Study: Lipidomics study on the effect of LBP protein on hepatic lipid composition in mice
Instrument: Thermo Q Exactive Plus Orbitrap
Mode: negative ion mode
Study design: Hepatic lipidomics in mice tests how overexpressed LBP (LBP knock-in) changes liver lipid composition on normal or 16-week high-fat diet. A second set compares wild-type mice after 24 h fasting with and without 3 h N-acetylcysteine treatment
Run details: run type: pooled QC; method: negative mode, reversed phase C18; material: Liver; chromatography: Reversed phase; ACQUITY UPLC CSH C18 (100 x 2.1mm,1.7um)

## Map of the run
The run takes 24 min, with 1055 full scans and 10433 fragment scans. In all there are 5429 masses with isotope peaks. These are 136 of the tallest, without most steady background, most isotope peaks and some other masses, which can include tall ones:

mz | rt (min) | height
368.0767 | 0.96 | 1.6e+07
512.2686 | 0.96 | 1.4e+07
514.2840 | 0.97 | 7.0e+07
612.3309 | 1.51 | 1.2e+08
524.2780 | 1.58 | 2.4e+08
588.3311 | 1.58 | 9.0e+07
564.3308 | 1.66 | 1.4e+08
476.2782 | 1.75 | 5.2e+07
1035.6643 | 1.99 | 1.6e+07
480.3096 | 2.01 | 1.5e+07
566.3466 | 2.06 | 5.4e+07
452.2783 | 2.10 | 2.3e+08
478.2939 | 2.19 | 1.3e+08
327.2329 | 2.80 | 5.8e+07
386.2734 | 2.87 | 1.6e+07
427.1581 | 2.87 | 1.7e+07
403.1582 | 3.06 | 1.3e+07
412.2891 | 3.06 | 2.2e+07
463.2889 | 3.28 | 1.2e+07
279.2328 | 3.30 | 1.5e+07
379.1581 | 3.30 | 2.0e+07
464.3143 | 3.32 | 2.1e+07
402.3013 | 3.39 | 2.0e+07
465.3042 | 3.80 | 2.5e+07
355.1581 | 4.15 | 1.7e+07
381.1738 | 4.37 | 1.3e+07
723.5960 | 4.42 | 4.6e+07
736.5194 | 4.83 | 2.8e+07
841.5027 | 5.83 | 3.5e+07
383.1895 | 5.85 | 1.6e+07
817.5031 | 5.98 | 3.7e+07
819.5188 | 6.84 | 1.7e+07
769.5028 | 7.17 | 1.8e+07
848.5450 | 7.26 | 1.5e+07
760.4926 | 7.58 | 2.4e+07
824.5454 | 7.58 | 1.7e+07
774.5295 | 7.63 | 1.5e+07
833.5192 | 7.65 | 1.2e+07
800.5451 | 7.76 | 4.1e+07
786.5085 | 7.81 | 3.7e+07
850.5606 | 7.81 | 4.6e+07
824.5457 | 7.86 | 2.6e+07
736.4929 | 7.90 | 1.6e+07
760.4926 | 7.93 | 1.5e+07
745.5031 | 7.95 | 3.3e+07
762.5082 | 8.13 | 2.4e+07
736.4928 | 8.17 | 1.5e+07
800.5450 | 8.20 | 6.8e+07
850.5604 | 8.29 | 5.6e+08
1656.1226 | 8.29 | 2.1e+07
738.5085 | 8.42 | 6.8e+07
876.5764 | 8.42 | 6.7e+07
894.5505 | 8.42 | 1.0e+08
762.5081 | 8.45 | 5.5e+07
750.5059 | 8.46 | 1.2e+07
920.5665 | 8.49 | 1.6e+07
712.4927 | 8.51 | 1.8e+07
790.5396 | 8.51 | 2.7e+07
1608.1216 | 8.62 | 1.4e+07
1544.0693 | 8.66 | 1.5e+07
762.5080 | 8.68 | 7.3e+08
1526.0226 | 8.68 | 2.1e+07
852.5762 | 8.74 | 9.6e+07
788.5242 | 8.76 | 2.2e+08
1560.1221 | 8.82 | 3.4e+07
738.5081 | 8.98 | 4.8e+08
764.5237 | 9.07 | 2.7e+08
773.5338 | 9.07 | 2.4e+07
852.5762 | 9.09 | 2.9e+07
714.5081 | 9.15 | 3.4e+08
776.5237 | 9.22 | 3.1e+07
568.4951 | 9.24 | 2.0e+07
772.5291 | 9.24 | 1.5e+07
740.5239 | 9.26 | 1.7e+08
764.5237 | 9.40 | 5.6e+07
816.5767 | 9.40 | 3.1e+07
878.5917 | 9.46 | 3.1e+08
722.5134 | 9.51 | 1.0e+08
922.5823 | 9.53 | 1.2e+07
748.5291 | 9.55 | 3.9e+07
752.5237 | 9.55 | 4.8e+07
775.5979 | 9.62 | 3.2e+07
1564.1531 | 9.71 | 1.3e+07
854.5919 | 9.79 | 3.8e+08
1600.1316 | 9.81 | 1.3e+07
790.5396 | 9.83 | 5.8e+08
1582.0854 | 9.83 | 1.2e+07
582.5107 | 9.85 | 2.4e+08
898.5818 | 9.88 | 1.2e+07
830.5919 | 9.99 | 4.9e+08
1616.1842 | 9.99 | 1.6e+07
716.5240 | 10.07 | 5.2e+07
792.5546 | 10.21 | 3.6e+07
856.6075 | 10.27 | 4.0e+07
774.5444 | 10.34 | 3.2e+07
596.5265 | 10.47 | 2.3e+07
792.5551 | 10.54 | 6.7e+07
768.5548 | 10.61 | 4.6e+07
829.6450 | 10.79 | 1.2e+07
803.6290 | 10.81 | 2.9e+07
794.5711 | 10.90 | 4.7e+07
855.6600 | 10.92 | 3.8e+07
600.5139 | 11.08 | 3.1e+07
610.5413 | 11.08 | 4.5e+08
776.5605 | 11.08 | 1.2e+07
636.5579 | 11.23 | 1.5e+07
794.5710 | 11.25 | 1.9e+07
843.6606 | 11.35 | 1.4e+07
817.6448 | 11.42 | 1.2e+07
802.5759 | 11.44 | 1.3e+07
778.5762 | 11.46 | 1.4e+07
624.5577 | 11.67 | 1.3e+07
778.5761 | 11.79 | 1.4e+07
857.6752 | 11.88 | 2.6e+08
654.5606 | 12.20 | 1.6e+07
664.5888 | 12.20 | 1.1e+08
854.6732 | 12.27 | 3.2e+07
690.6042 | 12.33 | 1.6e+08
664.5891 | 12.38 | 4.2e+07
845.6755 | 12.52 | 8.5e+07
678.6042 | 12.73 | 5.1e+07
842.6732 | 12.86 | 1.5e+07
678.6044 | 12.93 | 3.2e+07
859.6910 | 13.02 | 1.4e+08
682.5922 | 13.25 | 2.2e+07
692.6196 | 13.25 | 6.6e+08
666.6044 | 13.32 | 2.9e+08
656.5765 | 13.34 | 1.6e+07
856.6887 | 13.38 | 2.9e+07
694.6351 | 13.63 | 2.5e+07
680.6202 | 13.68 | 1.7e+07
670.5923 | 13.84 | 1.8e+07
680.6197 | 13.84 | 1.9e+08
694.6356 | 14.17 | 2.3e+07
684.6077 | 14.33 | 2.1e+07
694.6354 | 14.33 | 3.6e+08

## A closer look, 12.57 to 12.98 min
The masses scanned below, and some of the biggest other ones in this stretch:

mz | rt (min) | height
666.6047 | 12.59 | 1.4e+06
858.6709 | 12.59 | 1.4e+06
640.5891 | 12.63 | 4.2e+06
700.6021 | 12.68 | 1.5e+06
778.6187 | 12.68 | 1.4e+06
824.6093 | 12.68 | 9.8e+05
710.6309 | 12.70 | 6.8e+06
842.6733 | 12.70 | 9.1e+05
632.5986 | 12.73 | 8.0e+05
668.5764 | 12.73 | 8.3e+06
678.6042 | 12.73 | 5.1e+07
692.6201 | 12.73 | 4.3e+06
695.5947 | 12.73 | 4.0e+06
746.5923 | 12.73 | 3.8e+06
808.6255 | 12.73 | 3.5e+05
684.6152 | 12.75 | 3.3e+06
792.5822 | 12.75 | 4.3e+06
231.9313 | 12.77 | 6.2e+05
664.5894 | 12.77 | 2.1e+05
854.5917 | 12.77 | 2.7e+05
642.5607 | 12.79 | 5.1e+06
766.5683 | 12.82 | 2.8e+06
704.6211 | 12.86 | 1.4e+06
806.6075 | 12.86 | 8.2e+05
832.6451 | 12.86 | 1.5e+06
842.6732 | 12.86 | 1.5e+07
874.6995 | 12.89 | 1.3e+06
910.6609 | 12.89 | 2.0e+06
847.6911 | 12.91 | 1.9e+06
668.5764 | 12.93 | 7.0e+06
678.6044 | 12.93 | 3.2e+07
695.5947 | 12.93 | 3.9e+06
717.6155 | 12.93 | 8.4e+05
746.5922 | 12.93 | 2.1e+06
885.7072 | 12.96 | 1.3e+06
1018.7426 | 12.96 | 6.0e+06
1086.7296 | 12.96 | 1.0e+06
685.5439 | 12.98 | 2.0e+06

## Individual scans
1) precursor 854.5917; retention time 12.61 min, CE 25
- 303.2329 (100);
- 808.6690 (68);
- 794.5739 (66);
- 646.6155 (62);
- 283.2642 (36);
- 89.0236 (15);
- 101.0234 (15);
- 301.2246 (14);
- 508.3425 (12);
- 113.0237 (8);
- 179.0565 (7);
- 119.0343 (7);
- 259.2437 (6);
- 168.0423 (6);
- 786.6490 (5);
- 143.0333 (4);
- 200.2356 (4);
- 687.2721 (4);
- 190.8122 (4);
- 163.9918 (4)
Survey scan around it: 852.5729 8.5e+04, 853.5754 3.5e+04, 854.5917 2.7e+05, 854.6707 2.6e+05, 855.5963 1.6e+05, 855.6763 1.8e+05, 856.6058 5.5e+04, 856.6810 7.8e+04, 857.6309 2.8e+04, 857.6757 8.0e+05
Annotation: [M+HCOO]- of PC 18:0_20:4, C46H84NO8P (rule-based lipid annotation).
Annotated peaks: 646.6155: C42H80NO3- | 303.2329: C20H31O2- | 283.2642: C18H35O2- | 259.2437: C19H31- | 179.0565: C6H11O6- | 168.0423: C4H11NO4P- | 119.0343: C4H7O4- | 113.0237: C5H5O3- | 101.0234: C4H5O3- | 89.0236: C3H5O3-

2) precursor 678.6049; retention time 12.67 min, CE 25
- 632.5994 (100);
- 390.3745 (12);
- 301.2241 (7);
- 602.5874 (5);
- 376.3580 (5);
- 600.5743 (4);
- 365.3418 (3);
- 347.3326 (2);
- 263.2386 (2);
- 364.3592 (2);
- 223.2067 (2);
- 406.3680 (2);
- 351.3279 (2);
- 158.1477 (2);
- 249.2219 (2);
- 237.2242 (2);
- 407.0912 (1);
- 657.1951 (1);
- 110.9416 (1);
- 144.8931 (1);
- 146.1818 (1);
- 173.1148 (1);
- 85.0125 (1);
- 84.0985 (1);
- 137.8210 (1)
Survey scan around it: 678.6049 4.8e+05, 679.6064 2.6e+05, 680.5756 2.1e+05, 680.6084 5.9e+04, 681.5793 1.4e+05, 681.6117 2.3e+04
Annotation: Ion formula C42H80NO5-; adduct and structure open. Likely class: Sphingolipids.
Annotated peaks: 632.5994: C41H78NO3- loss of CH2O2 | 602.5874: C40H76NO2- loss of C2H4O3 | 390.3745: C26H48NO- | 376.3580: C25H46NO-

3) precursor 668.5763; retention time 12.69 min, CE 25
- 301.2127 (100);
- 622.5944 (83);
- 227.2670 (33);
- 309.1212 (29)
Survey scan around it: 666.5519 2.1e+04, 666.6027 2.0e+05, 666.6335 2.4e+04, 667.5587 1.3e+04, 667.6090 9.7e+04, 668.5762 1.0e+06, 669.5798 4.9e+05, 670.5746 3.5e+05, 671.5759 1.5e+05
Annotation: Appears at about the same time as scan 2, and the two masses fit one molecule, C41H79NO3, as [M+HCOO]- there and [M+Cl]- here. That would make the ion C41H79ClNO3-.

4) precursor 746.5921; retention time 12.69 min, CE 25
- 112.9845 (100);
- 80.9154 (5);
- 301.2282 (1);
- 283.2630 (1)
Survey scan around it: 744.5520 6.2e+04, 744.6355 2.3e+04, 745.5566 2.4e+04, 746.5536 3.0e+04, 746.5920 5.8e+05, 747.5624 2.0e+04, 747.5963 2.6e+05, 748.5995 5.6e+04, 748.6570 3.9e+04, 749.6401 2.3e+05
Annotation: Comes out with scan 2, and together they fit one molecule, C41H79NO3, as [M+HCOO]- there and [M+HCOO+HCOONa]- here. That would make the ion C43H81NNaO7-.

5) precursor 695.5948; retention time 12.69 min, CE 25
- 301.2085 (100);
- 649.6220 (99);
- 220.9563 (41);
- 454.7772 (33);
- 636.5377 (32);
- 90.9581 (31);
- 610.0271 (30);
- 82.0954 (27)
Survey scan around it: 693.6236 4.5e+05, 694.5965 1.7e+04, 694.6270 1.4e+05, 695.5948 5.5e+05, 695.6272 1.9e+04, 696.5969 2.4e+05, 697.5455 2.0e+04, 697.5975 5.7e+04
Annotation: Comes out with scan 2, and the two masses fit one molecule, C41H79NO3, as [M+HCOO]- there and [M+NO3]- here. From this scan alone: Reads as inorganic or metal-containing ion.

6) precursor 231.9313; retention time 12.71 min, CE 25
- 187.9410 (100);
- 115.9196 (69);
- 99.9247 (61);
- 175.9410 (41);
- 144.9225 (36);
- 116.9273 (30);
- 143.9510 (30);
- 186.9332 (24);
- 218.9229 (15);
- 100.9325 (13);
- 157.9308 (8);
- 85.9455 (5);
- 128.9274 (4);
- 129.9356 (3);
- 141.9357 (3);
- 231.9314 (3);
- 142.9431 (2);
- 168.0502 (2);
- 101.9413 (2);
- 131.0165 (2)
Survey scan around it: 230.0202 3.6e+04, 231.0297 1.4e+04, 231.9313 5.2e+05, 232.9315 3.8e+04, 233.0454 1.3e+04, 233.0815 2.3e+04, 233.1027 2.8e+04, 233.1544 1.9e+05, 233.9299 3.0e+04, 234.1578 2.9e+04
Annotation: Reads as inorganic or metal-containing ion.

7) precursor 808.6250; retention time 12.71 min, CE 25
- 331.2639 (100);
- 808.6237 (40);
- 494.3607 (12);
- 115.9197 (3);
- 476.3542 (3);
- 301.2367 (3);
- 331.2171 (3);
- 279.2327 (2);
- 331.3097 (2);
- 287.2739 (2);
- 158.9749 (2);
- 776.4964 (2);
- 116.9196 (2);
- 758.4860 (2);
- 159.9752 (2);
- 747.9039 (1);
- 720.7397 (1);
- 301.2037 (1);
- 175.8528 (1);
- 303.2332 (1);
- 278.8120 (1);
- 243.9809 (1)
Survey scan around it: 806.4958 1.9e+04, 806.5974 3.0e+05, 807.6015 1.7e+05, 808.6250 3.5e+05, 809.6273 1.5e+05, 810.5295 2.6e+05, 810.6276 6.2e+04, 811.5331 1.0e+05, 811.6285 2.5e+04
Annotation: Ion formula C47H87NO7P-; adduct and structure open. Likely class: Glycerophospholipids.
Annotated peaks: 808.6237: C47H87NO7P- precursor | 494.3607: C25H53NO6P- | 331.2639: C22H35O2-

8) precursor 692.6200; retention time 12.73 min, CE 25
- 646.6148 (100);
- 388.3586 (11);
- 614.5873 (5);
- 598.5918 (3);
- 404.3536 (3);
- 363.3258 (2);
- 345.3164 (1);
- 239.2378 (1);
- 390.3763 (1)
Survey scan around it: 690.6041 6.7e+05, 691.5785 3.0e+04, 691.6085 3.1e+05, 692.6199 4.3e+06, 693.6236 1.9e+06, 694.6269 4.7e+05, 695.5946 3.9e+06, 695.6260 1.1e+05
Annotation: Ion formula C43H82NO5-; adduct and structure open. Likely class: Sphingolipids.
Annotated peaks: 646.6148: C42H80NO3- loss of CH2O2 | 614.5873: C41H76NO2- loss of C2H6O3 | 388.3586: C26H46NO-

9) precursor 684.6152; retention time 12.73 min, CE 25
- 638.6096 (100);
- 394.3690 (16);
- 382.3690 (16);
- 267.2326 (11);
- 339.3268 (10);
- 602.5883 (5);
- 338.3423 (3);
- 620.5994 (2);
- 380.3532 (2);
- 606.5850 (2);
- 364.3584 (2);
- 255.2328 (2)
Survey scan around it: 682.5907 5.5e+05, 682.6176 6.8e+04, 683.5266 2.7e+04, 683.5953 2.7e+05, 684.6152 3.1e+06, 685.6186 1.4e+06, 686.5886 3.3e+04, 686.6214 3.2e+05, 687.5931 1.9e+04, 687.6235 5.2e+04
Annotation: Ion formula C41H82NO6-; adduct and structure open. Likely class: Sphingolipids.
Annotated peaks: 638.6096: C40H80NO4- loss of CH2O2 | 602.5883: C40H76NO2- | 394.3690: C25H48NO2- | 382.3690: C24H48NO2- | 339.3268: C22H43O2- | 267.2326: C17H31O2-

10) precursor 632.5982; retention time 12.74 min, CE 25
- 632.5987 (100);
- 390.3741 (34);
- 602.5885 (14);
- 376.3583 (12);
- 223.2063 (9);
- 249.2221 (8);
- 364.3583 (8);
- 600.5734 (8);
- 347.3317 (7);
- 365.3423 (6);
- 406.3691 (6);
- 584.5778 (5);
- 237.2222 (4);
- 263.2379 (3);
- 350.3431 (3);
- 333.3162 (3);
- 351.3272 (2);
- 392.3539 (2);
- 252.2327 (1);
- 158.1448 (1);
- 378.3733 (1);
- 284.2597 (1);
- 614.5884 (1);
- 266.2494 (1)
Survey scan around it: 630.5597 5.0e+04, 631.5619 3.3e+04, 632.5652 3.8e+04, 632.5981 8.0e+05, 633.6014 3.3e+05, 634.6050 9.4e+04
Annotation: Comes out with scan 2, and together they fit one molecule, C41H79NO3, as [M+HCOO]- there and [M-H]- here. So this ion is probably C41H78NO3-.
Annotated peaks: 632.5987: C41H78NO3- precursor | 602.5885: C40H76NO2- loss of CH2O | 600.5734: C40H74NO2- loss of CH4O | 584.5778: C40H74NO- loss of CH4O2 | 406.3691: C26H48NO2- | 392.3539: C25H46NO2- | 390.3741: C26H48NO- | 376.3583: C25H46NO- | 365.3423: C24H45O2- | 364.3583: C24H46NO- | 351.3272: C23H43O2- | 350.3431: C23H44NO- | 347.3317: C24H43O- | 333.3162: C23H41O- | 263.2379: C18H31O- | 252.2327: C16H30NO- | 249.2221: C17H29O- | 237.2222: C16H29O- | 223.2063: C15H27O-

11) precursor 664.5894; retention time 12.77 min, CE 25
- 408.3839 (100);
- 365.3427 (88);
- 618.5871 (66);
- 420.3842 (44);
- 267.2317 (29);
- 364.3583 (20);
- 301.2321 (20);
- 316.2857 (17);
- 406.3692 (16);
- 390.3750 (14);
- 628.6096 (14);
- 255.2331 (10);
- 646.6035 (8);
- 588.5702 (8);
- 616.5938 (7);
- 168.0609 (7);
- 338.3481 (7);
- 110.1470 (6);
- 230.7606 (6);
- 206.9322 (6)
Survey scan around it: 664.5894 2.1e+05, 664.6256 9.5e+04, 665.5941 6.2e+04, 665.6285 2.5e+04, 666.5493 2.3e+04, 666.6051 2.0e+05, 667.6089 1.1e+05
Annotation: Tentative composition C41H78NO5-.
Annotated peaks: 420.3842: C27H50NO2- | 408.3839: C26H50NO2- | 406.3692: C26H48NO2- | 365.3427: C24H45O2- | 364.3583: C24H46NO- | 316.2857: C18H38NO3- | 255.2331: C16H31O2-

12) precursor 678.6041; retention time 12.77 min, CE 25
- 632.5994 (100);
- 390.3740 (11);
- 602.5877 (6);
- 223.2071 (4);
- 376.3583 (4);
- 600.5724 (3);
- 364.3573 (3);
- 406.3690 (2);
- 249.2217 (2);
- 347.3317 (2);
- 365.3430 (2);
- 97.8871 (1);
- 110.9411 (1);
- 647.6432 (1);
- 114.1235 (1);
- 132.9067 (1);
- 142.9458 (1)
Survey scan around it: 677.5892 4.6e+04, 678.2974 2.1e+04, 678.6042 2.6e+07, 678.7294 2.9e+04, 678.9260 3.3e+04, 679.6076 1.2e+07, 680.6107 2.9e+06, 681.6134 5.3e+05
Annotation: Comes out with scan 8, and together they fit one molecule, C41H79NO3, as [M+CH3COO]- there and [M+HCOO]- here. That would make the ion C42H80NO5-.
Annotated peaks: 632.5994: C41H78NO3- loss of CH2O2 | 602.5877: C40H76NO2- loss of C2H4O3 | 390.3740: C26H48NO-

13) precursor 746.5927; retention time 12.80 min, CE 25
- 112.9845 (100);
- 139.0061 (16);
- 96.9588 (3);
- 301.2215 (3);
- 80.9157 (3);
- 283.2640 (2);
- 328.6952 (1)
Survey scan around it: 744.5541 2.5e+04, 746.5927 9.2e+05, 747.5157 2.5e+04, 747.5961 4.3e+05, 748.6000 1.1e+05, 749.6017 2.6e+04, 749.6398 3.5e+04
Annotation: Appears at about the same time as scan 2, and together they fit one molecule, C41H79NO3, as [M+HCOO]- there and [M+HCOO+HCOONa]- here. The ion is then C43H81NNaO7-.
Annotated peaks: 112.9845: C2H2NaO4-

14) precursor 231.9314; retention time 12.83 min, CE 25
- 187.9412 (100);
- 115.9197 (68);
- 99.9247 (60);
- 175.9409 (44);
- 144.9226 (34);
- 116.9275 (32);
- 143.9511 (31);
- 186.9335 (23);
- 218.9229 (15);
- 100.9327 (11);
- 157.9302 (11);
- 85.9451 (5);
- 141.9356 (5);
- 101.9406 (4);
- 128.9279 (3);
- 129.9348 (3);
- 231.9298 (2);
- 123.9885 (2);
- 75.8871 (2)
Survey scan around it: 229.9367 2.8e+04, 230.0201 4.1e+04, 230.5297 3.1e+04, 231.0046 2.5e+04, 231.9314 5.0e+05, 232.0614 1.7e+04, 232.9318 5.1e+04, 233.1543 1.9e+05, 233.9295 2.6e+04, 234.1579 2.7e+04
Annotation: Reads as inorganic or metal-containing ion.

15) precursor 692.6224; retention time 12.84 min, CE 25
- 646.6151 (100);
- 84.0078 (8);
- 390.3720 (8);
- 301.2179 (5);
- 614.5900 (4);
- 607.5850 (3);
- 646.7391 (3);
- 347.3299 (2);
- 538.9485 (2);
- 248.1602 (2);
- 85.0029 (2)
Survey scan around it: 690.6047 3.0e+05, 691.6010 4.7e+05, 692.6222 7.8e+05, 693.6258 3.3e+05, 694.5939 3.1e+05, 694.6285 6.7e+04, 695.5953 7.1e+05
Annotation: Ion formula C43H82NO5-; adduct and structure open. Likely class: Sphingolipids.
Annotated peaks: 646.6151: C42H80NO3- loss of CH2O2 | 301.2179: C20H29O2-

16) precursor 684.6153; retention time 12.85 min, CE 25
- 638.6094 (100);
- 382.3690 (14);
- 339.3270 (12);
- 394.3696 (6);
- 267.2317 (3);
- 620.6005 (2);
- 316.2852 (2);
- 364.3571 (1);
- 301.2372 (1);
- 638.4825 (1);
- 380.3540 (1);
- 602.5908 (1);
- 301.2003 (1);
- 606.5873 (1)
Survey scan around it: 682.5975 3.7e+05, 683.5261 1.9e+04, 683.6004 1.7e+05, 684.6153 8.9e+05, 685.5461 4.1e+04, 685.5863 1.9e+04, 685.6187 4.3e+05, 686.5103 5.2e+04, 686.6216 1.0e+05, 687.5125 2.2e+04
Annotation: C40H81NO4, [M+HCOO]-: Cer 40:0;O3 or an isomer (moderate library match). Only the total of carbons and double bonds is known.
Annotated peaks: 638.6094: C40H80NO4- loss of CH2O2 | 382.3690: C24H48NO2- | 380.3540: C24H46NO2- | 364.3571: C24H46NO-

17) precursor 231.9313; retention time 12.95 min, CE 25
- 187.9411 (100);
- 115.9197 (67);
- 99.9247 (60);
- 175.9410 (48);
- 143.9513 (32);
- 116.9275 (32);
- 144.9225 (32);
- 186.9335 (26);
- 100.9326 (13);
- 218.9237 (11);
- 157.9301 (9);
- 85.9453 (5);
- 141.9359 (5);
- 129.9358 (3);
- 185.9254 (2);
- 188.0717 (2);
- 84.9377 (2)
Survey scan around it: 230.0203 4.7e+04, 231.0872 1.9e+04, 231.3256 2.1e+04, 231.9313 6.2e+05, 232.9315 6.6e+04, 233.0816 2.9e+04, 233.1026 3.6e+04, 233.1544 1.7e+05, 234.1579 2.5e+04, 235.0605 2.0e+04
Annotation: Reads as inorganic or metal-containing ion.

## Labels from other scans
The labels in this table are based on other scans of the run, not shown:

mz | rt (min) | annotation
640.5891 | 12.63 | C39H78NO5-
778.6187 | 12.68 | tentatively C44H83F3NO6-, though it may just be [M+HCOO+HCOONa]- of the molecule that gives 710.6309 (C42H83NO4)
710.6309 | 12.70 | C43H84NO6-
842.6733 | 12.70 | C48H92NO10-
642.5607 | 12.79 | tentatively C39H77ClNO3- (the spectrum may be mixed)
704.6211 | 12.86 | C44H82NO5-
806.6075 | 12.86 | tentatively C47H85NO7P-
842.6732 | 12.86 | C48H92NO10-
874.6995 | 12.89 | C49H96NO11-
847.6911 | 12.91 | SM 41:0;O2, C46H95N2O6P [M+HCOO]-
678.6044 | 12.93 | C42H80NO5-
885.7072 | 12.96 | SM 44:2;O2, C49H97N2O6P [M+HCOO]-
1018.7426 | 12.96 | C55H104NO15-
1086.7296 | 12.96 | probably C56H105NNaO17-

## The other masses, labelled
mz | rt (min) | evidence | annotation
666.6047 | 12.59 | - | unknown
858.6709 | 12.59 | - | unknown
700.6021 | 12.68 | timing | probably [M+Cl]- of the molecule that gives 710.6309 (C42H83NO4)
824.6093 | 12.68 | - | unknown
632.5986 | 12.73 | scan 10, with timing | probably [M-H]- of the molecule that gives 678.6042 (C41H79NO3)
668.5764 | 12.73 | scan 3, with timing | probably [M+Cl]- of the molecule that gives 678.6042 (C41H79NO3)
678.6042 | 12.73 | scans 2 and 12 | C42H80NO5-, which with 632.5986, 668.5764, 695.5947 and 746.5923 fits [M+HCOO]- of C41H79NO3
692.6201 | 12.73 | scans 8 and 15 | C43H82NO5-
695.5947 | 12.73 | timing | probably [M+NO3]- of the molecule that gives 678.6042 (C41H79NO3)
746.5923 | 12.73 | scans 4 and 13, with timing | probably [M+HCOO+HCOONa]- of the molecule that gives 678.6042 (C41H79NO3)
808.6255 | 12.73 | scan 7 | C47H87NO7P-
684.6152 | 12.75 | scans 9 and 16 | tentatively Cer 40:0;O3 or an isomer, C40H81NO4 [M+HCOO]-
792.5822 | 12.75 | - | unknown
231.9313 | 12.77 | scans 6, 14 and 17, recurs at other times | probably an inorganic or metal-containing ion (perhaps background, or a peak's tail)
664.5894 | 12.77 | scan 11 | tentatively C41H78NO5-
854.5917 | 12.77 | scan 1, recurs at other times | PC 18:0_20:4, C46H84NO8P [M+HCOO]- (perhaps background, or a peak's tail)
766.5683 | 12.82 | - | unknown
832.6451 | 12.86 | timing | probably [M+Cl]- of the molecule that gives 842.6732 (C47H91NO8)
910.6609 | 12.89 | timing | probably [M+HCOO+HCOONa]- of the molecule that gives 842.6732 (C47H91NO8)
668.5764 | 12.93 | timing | probably [M+Cl]- of the molecule that gives 678.6044 (C41H79NO3)
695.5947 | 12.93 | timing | probably [M+NO3]- of the molecule that gives 678.6044 (C41H79NO3)
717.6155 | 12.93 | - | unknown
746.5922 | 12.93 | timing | probably [M+HCOO+HCOONa]- of the molecule that gives 678.6044 (C41H79NO3)
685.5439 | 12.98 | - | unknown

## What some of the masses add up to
- At 12.70 min, 2 masses probably come from one molecule, C42H83NO4: 710.6309 [M+HCOO]- and 700.6021 [M+Cl]-.
- At 12.73 min, 5 masses probably come from one molecule, C41H79NO3: 678.6042 [M+HCOO]-, 632.5986 [M-H]-, 668.5764 [M+Cl]-, 695.5947 [M+NO3]- and 746.5923 [M+HCOO+HCOONa]-.
- At 12.86 min, 3 masses probably come from one molecule, C47H91NO8: 842.6732 [M+HCOO]-, 832.6451 [M+Cl]- and 910.6609 [M+HCOO+HCOONa]-.
- At 12.93 min, 4 masses probably come from one molecule, C41H79NO3: 678.6044 [M+HCOO]-, 668.5764 [M+Cl]-, 695.5947 [M+NO3]- and 746.5922 [M+HCOO+HCOONa]-.